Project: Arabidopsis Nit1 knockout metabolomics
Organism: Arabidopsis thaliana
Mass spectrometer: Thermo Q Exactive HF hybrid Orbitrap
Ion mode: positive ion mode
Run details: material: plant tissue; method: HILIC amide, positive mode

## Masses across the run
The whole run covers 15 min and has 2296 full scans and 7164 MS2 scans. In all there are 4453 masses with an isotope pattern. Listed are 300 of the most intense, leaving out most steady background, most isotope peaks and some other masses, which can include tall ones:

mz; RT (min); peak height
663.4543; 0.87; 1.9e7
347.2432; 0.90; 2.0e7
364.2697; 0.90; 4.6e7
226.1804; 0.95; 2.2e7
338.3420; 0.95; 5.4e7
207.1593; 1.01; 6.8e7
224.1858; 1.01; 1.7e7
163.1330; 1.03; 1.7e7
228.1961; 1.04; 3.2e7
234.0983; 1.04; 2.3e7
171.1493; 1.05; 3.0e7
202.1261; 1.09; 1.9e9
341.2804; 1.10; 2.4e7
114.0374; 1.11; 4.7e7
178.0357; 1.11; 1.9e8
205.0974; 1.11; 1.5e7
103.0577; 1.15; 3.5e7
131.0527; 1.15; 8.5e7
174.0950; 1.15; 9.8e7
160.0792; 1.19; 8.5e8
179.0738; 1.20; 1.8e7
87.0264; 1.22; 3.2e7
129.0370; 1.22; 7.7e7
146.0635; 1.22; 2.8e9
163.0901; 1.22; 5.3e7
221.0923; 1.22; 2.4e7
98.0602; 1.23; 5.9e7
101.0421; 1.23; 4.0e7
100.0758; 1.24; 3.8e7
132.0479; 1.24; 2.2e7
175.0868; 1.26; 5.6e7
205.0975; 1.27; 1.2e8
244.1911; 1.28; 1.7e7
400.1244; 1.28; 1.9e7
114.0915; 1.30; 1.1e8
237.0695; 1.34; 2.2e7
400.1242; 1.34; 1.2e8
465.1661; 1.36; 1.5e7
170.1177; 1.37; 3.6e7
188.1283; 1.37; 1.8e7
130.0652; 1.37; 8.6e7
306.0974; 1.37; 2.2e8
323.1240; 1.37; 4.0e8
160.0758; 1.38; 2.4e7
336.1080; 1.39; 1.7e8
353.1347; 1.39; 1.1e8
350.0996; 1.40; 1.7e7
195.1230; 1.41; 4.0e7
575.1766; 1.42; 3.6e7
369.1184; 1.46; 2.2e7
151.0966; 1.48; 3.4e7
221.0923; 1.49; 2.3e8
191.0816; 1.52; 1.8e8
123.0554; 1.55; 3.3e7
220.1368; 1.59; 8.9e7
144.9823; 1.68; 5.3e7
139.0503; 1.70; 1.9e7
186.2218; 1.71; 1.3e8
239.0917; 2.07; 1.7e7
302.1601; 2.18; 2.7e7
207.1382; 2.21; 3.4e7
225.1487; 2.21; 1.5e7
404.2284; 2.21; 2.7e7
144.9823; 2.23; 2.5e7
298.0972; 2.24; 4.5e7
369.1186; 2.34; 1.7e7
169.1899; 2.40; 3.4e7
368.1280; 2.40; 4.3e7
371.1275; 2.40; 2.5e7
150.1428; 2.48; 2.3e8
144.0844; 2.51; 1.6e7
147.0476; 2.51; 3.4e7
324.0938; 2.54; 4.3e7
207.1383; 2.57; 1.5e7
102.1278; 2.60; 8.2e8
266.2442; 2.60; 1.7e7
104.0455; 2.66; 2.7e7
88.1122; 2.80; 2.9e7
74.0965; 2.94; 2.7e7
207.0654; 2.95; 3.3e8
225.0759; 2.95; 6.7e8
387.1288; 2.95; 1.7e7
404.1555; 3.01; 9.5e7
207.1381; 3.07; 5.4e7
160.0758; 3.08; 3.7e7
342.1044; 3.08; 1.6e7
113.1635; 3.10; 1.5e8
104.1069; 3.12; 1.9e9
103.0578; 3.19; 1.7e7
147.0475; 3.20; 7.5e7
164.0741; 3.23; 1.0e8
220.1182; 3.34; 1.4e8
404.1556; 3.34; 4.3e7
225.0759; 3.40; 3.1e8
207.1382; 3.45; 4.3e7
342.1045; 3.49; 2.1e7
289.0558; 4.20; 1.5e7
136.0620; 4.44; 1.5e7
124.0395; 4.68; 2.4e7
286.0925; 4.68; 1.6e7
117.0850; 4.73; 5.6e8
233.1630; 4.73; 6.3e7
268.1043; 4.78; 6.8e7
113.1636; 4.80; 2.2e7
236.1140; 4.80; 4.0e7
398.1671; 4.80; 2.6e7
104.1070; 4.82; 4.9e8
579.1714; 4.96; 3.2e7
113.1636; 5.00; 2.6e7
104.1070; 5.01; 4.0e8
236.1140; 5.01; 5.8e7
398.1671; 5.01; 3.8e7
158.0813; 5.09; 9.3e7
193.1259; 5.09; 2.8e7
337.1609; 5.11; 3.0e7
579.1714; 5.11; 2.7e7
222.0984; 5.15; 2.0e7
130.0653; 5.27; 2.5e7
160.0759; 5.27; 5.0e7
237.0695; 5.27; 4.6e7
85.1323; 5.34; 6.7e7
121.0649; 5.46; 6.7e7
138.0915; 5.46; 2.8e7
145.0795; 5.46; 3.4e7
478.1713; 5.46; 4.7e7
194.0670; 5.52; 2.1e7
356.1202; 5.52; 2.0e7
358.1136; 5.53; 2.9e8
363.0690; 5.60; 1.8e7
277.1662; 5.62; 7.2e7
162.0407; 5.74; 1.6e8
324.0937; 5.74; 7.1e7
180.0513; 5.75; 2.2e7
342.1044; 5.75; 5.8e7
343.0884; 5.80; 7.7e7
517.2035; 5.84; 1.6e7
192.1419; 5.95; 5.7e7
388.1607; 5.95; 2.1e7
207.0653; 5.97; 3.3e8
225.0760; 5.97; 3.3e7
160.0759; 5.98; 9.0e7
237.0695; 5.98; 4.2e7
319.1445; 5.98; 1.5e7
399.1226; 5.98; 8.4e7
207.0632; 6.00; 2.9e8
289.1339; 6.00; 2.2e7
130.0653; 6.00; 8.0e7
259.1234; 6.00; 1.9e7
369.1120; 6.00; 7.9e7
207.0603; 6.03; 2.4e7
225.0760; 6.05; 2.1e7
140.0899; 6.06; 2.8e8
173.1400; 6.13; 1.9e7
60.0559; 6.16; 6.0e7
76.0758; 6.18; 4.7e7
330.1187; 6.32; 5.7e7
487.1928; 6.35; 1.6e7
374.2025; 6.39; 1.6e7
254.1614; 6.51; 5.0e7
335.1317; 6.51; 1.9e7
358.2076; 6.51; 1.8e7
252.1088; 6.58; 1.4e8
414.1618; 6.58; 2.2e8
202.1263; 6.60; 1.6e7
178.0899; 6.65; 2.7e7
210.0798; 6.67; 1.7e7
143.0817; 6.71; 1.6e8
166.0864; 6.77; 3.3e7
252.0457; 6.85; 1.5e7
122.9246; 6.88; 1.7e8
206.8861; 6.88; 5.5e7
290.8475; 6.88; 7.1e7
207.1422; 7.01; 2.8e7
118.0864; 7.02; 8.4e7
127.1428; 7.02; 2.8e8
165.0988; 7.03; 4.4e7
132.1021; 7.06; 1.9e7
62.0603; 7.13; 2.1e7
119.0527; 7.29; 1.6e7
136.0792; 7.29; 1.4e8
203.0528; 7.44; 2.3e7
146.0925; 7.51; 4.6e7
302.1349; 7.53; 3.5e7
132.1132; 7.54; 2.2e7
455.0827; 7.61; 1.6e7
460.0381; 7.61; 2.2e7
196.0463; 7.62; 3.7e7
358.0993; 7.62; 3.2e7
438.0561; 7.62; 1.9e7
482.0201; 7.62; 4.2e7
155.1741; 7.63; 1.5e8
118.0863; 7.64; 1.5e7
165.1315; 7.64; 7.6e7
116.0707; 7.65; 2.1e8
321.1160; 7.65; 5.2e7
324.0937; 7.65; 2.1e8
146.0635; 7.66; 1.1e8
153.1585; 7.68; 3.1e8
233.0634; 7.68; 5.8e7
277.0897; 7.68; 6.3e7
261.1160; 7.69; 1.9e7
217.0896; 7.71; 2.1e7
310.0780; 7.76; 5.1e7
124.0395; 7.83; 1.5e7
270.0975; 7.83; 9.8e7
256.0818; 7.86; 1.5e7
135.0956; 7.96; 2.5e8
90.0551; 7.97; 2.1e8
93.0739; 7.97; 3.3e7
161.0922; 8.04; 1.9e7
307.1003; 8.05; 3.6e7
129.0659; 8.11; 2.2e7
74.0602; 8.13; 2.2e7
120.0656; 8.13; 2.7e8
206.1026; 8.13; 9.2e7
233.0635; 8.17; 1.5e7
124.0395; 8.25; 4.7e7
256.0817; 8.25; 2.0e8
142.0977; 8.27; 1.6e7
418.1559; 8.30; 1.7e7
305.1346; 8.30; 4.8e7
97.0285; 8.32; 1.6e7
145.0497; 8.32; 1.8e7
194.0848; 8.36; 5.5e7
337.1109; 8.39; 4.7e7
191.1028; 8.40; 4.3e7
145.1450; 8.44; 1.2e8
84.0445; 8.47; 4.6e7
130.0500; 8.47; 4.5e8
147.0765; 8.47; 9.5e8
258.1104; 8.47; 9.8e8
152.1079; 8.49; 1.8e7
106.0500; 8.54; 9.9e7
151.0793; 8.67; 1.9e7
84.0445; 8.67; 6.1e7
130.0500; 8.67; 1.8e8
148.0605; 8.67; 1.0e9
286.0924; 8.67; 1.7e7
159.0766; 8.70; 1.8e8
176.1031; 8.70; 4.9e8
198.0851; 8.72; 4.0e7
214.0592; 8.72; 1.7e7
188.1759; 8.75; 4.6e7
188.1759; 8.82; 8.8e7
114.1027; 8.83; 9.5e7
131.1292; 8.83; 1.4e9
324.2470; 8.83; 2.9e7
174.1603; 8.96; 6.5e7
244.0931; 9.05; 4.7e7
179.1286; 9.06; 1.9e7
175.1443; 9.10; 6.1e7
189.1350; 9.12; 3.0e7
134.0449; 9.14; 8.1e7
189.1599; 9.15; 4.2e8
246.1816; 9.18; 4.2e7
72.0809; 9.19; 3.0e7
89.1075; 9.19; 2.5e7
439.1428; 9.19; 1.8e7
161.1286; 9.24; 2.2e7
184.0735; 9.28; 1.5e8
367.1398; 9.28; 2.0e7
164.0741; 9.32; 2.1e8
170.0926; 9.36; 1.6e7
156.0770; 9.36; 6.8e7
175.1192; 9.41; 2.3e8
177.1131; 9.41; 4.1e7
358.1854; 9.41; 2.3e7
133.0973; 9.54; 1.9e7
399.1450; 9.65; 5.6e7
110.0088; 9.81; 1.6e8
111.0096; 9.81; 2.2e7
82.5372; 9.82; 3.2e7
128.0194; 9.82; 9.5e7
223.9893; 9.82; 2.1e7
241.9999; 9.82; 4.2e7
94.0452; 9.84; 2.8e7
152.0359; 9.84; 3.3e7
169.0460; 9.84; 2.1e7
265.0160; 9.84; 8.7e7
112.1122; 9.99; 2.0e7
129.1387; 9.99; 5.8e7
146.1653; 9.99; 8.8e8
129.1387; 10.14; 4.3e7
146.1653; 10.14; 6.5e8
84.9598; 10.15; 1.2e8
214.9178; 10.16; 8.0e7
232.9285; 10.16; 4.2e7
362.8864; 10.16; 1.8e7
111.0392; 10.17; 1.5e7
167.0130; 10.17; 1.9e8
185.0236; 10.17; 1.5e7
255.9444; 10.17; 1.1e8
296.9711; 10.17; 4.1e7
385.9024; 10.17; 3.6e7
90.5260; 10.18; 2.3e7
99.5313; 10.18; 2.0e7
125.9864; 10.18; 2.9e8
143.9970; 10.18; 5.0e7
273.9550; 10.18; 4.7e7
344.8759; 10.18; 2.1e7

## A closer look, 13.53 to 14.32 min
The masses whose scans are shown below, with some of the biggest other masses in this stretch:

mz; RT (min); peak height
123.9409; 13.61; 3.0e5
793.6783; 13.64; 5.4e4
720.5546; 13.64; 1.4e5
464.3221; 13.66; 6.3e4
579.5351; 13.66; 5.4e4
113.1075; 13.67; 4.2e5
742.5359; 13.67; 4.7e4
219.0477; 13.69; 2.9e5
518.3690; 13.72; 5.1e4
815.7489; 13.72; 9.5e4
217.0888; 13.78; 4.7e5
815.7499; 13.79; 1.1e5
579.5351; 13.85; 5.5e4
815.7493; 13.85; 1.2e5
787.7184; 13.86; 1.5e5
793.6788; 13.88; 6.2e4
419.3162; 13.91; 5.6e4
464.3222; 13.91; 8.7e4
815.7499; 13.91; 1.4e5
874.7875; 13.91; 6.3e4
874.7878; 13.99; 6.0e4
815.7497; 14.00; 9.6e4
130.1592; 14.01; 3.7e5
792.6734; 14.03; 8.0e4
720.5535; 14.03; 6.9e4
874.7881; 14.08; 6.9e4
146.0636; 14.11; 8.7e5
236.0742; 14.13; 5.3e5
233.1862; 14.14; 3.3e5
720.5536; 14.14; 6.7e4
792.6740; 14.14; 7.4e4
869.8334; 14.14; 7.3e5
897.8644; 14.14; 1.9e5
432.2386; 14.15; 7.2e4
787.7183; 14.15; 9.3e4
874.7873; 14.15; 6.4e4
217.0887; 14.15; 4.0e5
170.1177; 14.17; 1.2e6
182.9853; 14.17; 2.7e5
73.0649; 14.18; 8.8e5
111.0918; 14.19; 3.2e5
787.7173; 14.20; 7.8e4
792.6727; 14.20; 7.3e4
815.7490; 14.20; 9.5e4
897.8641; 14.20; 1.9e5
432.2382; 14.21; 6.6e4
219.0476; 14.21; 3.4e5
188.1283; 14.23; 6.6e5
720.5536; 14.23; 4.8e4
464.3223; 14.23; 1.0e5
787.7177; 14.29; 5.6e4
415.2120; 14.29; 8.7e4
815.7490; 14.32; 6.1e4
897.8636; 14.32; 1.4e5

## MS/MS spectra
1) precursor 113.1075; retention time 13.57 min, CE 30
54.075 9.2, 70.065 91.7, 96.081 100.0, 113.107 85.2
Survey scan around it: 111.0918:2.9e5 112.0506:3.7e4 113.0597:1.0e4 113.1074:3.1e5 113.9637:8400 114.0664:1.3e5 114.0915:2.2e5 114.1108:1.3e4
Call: Ion C6H13N2+, likely [M+H]+ of C6H12N2; structure open. Estimated probability 0.84.
Annotated peaks: m/z 70.065 C4H8N+ (loss of C2H5N); m/z 96.081 C6H10N+ (loss of NH3); m/z 113.107 precursor

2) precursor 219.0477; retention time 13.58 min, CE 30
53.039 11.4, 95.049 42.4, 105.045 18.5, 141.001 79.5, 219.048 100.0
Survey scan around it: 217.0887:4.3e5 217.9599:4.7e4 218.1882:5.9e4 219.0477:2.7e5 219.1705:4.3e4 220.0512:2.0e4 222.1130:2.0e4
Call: Likely Diphenylsulfone, O=S(=O)(c1ccccc1)c1ccccc1 (C12H10O2S, [M+H]+). Estimated probability 0.90. Class: Benzene and substituted derivatives.
Ranked candidates for C12H10O2S [M+H]+: Diphenylsulfone, O=S(=O)(c1ccccc1)c1ccccc1 (0.90); something else (0.10)
Annotated peaks: m/z 53.039 C4H5+; m/z 95.049 C6H7O+; m/z 141.001 C6H5O2S+ (piece *S(=O)(=O)c1ccccc1); m/z 219.048 precursor

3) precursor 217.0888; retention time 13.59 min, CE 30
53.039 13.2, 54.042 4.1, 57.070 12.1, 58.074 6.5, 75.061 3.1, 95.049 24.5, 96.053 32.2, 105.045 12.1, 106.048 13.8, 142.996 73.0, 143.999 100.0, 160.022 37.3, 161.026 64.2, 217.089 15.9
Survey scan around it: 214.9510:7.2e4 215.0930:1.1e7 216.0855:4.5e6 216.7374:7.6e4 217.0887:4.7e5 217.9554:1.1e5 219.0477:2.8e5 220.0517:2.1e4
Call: Probably not a sample metabolite as such: magnesium adduct ion, MgC4H16N3O4Na+. Estimated probability 0.55.

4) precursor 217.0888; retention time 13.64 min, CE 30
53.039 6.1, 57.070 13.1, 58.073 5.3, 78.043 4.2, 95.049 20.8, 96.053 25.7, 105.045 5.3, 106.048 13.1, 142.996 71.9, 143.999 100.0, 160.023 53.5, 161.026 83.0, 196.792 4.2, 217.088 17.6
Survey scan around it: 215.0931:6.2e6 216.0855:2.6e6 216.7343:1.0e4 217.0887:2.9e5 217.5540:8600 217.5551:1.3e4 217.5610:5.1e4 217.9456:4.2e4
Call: Probably not a sample metabolite as such: magnesium adduct ion, MgC4H16N3O4Na+. Estimated probability 0.55.

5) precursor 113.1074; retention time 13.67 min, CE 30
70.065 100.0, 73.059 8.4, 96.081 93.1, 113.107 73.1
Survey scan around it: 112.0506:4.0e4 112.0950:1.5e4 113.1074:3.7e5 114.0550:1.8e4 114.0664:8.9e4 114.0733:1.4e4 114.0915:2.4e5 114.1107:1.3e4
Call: Ion C6H13N2+, likely [M+H]+ of C6H12N2; structure open. Estimated probability 0.89.
Annotated peaks: m/z 70.065 C4H8N+ (loss of C2H5N); m/z 96.081 C6H10N+ (loss of NH3); m/z 113.107 precursor

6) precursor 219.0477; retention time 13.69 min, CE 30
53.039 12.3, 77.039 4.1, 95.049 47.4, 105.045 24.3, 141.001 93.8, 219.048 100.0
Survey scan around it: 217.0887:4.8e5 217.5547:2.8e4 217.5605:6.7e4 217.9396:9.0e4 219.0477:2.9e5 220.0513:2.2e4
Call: Likely Diphenylsulfone, O=S(=O)(c1ccccc1)c1ccccc1 (C12H10O2S, [M+H]+). Estimated probability 0.90. Class: Benzene and substituted derivatives.
Ranked candidates for C12H10O2S [M+H]+: Diphenylsulfone, O=S(=O)(c1ccccc1)c1ccccc1 (0.90); something else (0.10)
Annotated peaks: m/z 53.039 C4H5+; m/z 77.039 C6H5+ phenyl; m/z 95.049 C6H7O+; m/z 141.001 C6H5O2S+ (piece *S(=O)(=O)c1ccccc1); m/z 219.048 precursor

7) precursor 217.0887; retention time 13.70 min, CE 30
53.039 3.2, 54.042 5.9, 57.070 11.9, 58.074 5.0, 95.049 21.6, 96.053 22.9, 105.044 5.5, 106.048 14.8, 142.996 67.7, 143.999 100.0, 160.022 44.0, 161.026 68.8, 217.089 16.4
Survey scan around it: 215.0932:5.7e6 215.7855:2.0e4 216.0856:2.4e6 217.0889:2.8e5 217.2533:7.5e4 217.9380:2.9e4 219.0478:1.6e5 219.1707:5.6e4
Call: Probably not a sample metabolite as such: magnesium adduct ion, MgC4H16N3O4Na+. Estimated probability 0.55.

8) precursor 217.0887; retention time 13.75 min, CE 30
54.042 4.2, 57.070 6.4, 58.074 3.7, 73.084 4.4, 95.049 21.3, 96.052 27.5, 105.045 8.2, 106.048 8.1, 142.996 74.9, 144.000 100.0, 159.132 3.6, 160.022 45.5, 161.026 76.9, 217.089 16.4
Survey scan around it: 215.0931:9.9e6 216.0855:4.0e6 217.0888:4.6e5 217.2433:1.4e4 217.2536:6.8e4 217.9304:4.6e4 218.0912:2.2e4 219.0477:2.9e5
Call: Probably not a sample metabolite as such: magnesium adduct ion, MgC4H16N3O4Na+. Estimated probability 0.55.

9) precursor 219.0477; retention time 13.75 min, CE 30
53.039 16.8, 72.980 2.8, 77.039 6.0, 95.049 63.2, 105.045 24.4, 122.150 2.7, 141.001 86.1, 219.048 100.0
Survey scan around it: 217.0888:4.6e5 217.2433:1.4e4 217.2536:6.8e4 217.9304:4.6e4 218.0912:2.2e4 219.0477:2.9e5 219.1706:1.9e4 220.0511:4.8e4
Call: Likely Diphenylsulfone, O=S(=O)(c1ccccc1)c1ccccc1 (C12H10O2S, [M+H]+). Estimated probability 0.90. Class: Benzene and substituted derivatives.
Ranked candidates for C12H10O2S [M+H]+: Diphenylsulfone, O=S(=O)(c1ccccc1)c1ccccc1 (0.90); something else (0.10)
Annotated peaks: m/z 53.039 C4H5+; m/z 77.039 C6H5+ phenyl; m/z 95.049 C6H7O+; m/z 141.001 C6H5O2S+ (piece *S(=O)(=O)c1ccccc1); m/z 219.048 precursor

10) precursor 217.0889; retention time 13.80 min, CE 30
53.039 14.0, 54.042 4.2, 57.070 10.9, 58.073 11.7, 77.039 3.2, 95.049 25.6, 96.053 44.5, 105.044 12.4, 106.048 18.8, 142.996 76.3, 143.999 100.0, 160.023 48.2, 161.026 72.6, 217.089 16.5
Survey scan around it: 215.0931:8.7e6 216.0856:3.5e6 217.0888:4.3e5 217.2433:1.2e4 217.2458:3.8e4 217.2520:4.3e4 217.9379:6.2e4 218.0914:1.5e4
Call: Probably not a sample metabolite as such: magnesium adduct ion, MgC4H16N3O4Na+. Estimated probability 0.55.

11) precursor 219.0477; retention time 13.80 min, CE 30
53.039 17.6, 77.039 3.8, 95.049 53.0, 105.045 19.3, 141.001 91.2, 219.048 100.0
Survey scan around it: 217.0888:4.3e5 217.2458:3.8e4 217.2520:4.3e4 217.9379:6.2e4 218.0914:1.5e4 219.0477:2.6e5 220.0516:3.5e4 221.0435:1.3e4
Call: Likely Diphenylsulfone, O=S(=O)(c1ccccc1)c1ccccc1 (C12H10O2S, [M+H]+). Estimated probability 0.90. Class: Benzene and substituted derivatives.
Ranked candidates for C12H10O2S [M+H]+: Diphenylsulfone, O=S(=O)(c1ccccc1)c1ccccc1 (0.90); something else (0.10)
Annotated peaks: m/z 53.039 C4H5+; m/z 77.039 C6H5+ phenyl; m/z 95.049 C6H7O+; m/z 141.001 C6H5O2S+ (piece *S(=O)(=O)c1ccccc1); m/z 219.048 precursor

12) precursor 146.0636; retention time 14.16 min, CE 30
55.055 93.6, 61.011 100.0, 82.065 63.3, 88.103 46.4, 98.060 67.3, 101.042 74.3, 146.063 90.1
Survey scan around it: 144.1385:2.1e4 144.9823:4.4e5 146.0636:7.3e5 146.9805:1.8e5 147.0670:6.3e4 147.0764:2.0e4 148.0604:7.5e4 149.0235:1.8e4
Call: The ion is C6H12NOS+. Estimated probability 1.00.
Annotated peaks: m/z 55.055 C4H7+ (loss of C2H5NOS); m/z 61.011 C2H5S+ (loss of C4H7NO); m/z 82.065 C5H8N+ (loss of CH4OS); m/z 98.060 C5H8NO+ (loss of CH4S); m/z 101.042 C5H9S+ (loss of CH3NO); m/z 146.063 precursor

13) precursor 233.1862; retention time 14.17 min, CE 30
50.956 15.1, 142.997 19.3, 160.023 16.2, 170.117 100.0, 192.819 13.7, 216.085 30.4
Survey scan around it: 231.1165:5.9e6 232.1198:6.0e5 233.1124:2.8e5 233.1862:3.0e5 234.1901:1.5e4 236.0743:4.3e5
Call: Tentative composition C11H25N2O3+. Estimated probability 0.72.
Ranked candidates for C11H21NO3 [M+NH4]+: Ethyl 3-(N-butylacetamido)propionate, CCCCN(CCC(=O)OCC)C(C)=O (0.18); something else (0.82)
Annotated peaks: m/z 170.117 C9H16NO2+

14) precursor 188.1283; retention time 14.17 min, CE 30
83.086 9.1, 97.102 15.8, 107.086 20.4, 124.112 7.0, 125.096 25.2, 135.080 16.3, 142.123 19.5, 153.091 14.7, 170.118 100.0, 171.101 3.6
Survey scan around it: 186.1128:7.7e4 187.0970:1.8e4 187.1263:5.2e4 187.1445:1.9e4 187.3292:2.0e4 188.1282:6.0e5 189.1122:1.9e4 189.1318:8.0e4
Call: Ion C9H18NO3+, likely [M+H]+ of C9H17NO3; structure open. Estimated probability 0.98. Class: Fatty Acyls.
Ranked candidates for C9H17NO3 [M+H]+: 9-amino-9-oxononanoic acid, NC(=O)CCCCCCCC(=O)O (0.32); 8-amino-7-oxononanoic acid, CC(N)C(=O)CCCCCC(=O)O (0.07); 8-amino-2-methyl-8-oxooctanoic acid, CC(CCCCCC(N)=O)C(=O)O (0.05); something else (0.56)
Annotated peaks: m/z 83.086 C6H11+; m/z 97.102 C7H13+ (loss of C2H5NO3); m/z 107.086 C8H11+; m/z 124.112 C8H14N+ (loss of CH2O2 + H2O); m/z 125.096 C8H13O+ (loss of CH5NO2); m/z 135.080 C9H11O+ (loss of 2 H2O + NH3); m/z 142.123 C8H16NO+ (loss of CH2O2); m/z 153.091 C9H13O2+ (loss of H2O + NH3); m/z 170.118 C9H16NO2+ (loss of H2O)

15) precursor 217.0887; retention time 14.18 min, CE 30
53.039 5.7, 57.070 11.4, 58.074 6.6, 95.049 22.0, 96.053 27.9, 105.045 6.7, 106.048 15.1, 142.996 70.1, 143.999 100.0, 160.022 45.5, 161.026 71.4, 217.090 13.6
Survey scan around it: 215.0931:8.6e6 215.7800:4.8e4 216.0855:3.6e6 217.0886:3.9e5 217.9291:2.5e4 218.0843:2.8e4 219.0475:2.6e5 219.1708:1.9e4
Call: Probably not a sample metabolite as such: magnesium adduct ion, MgC4H16N3O4Na+. Estimated probability 0.55.

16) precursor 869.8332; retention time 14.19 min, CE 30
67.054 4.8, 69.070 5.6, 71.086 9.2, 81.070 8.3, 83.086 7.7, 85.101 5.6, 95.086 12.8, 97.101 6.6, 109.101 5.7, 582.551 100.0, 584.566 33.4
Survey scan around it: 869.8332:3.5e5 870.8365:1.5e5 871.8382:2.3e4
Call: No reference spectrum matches. No formula scored well. By mass alone: 109.101 C8H13+, 97.101 C7H13+, 95.086 C7H11+, 85.101 C6H13+, 83.086 C6H11+, 81.070 C6H9+, 71.086 C5H11+, 69.070 C5H9+.

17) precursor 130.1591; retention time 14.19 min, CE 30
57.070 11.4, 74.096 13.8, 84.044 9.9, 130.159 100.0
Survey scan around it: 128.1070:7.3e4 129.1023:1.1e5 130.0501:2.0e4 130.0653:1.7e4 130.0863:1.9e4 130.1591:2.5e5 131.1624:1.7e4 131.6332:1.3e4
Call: The ion is C8H20N+. Estimated probability 1.00. Class: Organonitrogen compounds.
Annotated peaks: m/z 57.070 C4H9+ (loss of C4H11N); m/z 74.096 C4H12N+ (loss of C4H8); m/z 130.159 precursor

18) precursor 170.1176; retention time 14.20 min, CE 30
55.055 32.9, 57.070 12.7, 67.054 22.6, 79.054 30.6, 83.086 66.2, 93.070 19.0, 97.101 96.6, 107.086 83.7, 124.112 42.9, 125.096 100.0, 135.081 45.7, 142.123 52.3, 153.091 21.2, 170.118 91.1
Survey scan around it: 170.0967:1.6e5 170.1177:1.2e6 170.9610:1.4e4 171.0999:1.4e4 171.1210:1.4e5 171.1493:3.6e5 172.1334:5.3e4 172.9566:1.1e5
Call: The ion is C9H16NO2+. Estimated probability 1.00.
Annotated peaks: m/z 55.055 C4H7+; m/z 57.070 C4H9+; m/z 67.054 C5H7+; m/z 79.054 C6H7+ (loss of C3H9NO2); m/z 83.086 C6H11+ (loss of C3H5NO2); m/z 93.070 C7H9+ (loss of C2H7NO2); m/z 97.101 C7H13+ (loss of C2H3NO2); m/z 107.086 C8H11+ (loss of CH5NO2); m/z 124.112 C8H14N+ (loss of CH2O2); m/z 125.096 C8H13O+ (loss of CH3NO); m/z 135.081 C9H11O+ (loss of H2O + NH3); m/z 142.123 C8H16NO+ (loss of CO); m/z 153.091 C9H13O2+ (loss of NH3); m/z 170.118 precursor

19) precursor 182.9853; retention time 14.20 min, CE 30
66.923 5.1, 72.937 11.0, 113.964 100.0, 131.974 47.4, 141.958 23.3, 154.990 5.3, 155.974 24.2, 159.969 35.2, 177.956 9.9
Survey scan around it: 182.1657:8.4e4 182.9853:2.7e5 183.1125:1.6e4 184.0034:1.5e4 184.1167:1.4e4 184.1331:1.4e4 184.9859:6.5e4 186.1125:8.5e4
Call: Likely inorganic or metal-containing ion. Estimated probability 0.80.

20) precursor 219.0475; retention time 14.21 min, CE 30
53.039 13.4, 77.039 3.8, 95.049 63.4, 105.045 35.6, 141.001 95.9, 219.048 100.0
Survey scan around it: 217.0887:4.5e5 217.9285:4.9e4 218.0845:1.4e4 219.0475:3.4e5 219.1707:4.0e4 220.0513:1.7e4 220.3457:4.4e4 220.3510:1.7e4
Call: Likely Diphenylsulfone, O=S(=O)(c1ccccc1)c1ccccc1 (C12H10O2S, [M+H]+). Estimated probability 0.90. Class: Benzene and substituted derivatives.
Ranked candidates for C12H10O2S [M+H]+: Diphenylsulfone, O=S(=O)(c1ccccc1)c1ccccc1 (0.90); something else (0.10)
Annotated peaks: m/z 53.039 C4H5+; m/z 95.049 C6H7O+; m/z 141.001 C6H5O2S+ (piece *S(=O)(=O)c1ccccc1); m/z 219.048 precursor

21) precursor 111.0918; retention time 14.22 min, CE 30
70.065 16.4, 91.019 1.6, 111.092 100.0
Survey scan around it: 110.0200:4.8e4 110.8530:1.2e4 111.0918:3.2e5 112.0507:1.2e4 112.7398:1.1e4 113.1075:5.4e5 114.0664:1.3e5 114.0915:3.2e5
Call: The ion is C6H11N2+. This scan alone may not settle the call. Estimated probability 0.98.
Annotated peaks: m/z 70.065 C4H8N+ (loss of C2H3N); m/z 111.092 precursor

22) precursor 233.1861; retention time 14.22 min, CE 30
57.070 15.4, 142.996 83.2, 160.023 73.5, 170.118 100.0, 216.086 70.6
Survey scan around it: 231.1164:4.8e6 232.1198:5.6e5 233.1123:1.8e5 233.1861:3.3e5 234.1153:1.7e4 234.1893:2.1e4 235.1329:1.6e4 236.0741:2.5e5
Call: Tentative composition C11H25N2O3+. Some main peaks are unassigned, so the spectrum may be mixed.

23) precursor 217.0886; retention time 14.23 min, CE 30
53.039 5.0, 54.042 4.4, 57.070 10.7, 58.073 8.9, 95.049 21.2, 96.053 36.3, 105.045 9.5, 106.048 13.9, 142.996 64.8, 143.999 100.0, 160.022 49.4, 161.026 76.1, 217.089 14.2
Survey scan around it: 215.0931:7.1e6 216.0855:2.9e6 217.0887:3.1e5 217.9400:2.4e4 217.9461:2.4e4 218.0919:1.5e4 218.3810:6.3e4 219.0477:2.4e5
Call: Probably not a sample metabolite as such: magnesium adduct ion, MgC4H16N3O4Na+. Estimated probability 0.55.

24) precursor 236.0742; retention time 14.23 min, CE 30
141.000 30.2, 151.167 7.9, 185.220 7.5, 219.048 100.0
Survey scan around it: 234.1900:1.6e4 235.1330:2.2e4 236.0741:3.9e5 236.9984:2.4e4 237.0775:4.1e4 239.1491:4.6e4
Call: Tentative composition C12H14NO2S+. Estimated probability 0.89.
Annotated peaks: m/z 141.000 C6H5O2S+ (loss of C6H9N); m/z 219.048 C12H11O2S+ (loss of NH3)

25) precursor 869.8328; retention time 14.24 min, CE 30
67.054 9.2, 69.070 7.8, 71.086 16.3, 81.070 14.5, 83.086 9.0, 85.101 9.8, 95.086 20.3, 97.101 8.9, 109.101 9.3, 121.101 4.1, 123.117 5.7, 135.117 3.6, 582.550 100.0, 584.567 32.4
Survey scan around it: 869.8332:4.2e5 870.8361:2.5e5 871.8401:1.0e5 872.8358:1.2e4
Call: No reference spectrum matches. No formula scored well. By mass alone: 123.117 C9H15+, 109.101 C8H13+, 97.101 C7H13+, 95.086 C7H11+, 85.101 C6H13+, 83.086 C6H11+, 81.070 C6H9+, 71.086 C5H11+, 69.070 C5H9+, 67.054 C5H7+.

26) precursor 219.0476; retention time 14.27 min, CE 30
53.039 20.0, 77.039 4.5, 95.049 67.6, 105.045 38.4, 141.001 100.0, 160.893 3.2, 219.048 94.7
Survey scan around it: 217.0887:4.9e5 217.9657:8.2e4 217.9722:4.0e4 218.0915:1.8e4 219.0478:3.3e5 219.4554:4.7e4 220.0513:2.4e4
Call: Likely Diphenylsulfone, O=S(=O)(c1ccccc1)c1ccccc1 (C12H10O2S, [M+H]+). Estimated probability 0.90. Class: Benzene and substituted derivatives.
Ranked candidates for C12H10O2S [M+H]+: Diphenylsulfone, O=S(=O)(c1ccccc1)c1ccccc1 (0.90); something else (0.10)
Annotated peaks: m/z 53.039 C4H5+; m/z 77.039 C6H5+ phenyl; m/z 95.049 C6H7O+; m/z 141.001 C6H5O2S+ (piece *S(=O)(=O)c1ccccc1); m/z 219.048 precursor

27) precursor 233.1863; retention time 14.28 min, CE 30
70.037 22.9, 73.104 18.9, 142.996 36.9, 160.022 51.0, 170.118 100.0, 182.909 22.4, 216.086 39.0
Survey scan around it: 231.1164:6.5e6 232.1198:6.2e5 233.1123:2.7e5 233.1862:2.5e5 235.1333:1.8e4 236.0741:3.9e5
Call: Tentative composition C11H25N2O3+. Some main peaks are unassigned, so the spectrum may be mixed. The spectrum may be mixed.

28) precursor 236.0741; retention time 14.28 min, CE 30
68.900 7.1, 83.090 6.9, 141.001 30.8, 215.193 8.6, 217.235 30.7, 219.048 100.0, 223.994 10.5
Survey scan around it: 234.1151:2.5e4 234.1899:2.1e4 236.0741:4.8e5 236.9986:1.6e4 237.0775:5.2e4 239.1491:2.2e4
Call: Likely Diphenylsulfone, O=S(=O)(c1ccccc1)c1ccccc1 (C12H10O2S, [M+NH4]+). Estimated probability 0.74.
Ranked candidates for C12H10O2S [M+NH4]+: Diphenylsulfone, O=S(=O)(c1ccccc1)c1ccccc1 (0.74); something else (0.26)
Annotated peaks: m/z 141.001 C6H5O2S+ (piece *S(=O)(=O)c1ccccc1); m/z 219.048 C12H11O2S+ (loss of NH3)

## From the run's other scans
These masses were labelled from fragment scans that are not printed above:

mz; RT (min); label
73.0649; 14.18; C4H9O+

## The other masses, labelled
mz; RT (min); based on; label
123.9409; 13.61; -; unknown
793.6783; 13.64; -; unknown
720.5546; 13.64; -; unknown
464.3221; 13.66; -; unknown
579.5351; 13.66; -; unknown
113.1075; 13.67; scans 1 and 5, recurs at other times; probably C6H12N2 [M+H]+ (perhaps background, or a peak's tail)
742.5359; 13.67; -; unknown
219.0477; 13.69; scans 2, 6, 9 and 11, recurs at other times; likely Diphenylsulfone, C12H10O2S [M+H]+, usually a lab contaminant (perhaps background, or a peak's tail)
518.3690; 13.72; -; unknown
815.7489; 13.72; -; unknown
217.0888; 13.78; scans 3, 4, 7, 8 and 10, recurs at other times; probably a magnesium adduct ion (perhaps background, or a peak's tail)
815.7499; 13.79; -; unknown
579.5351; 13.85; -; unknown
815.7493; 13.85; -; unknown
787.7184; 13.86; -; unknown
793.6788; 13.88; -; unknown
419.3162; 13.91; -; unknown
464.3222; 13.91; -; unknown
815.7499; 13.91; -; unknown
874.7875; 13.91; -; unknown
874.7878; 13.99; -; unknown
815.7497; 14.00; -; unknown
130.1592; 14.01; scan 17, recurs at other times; C8H20N+ (perhaps background, or a peak's tail)
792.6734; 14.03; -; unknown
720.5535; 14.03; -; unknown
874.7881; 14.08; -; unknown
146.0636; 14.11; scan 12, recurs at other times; C6H12NOS+ (perhaps background, or a peak's tail)
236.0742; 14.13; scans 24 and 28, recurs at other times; likely Diphenylsulfone, C12H10O2S [M+NH4]+, usually a lab contaminant (perhaps background, or a peak's tail)
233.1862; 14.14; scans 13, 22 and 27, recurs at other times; tentatively C11H25N2O3+ (perhaps background, or a peak's tail)
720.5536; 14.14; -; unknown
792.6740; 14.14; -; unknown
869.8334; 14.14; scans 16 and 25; unknown
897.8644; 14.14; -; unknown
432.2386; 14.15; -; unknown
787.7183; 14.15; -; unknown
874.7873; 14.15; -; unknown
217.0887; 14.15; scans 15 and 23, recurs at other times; probably a magnesium adduct ion (perhaps background, or a peak's tail)
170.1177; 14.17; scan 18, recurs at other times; C9H16NO2+ (perhaps background, or a peak's tail)
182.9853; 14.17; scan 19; probably an inorganic or metal-containing ion
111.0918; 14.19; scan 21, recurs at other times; probably C6H11N2+ (perhaps background, or a peak's tail)
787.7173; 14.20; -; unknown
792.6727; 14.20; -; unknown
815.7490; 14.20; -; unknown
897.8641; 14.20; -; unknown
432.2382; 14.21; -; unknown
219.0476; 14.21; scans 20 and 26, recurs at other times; likely Diphenylsulfone, C12H10O2S [M+H]+, usually a lab contaminant (perhaps background, or a peak's tail)
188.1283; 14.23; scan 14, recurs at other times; probably C9H17NO3 [M+H]+ (perhaps background, or a peak's tail)
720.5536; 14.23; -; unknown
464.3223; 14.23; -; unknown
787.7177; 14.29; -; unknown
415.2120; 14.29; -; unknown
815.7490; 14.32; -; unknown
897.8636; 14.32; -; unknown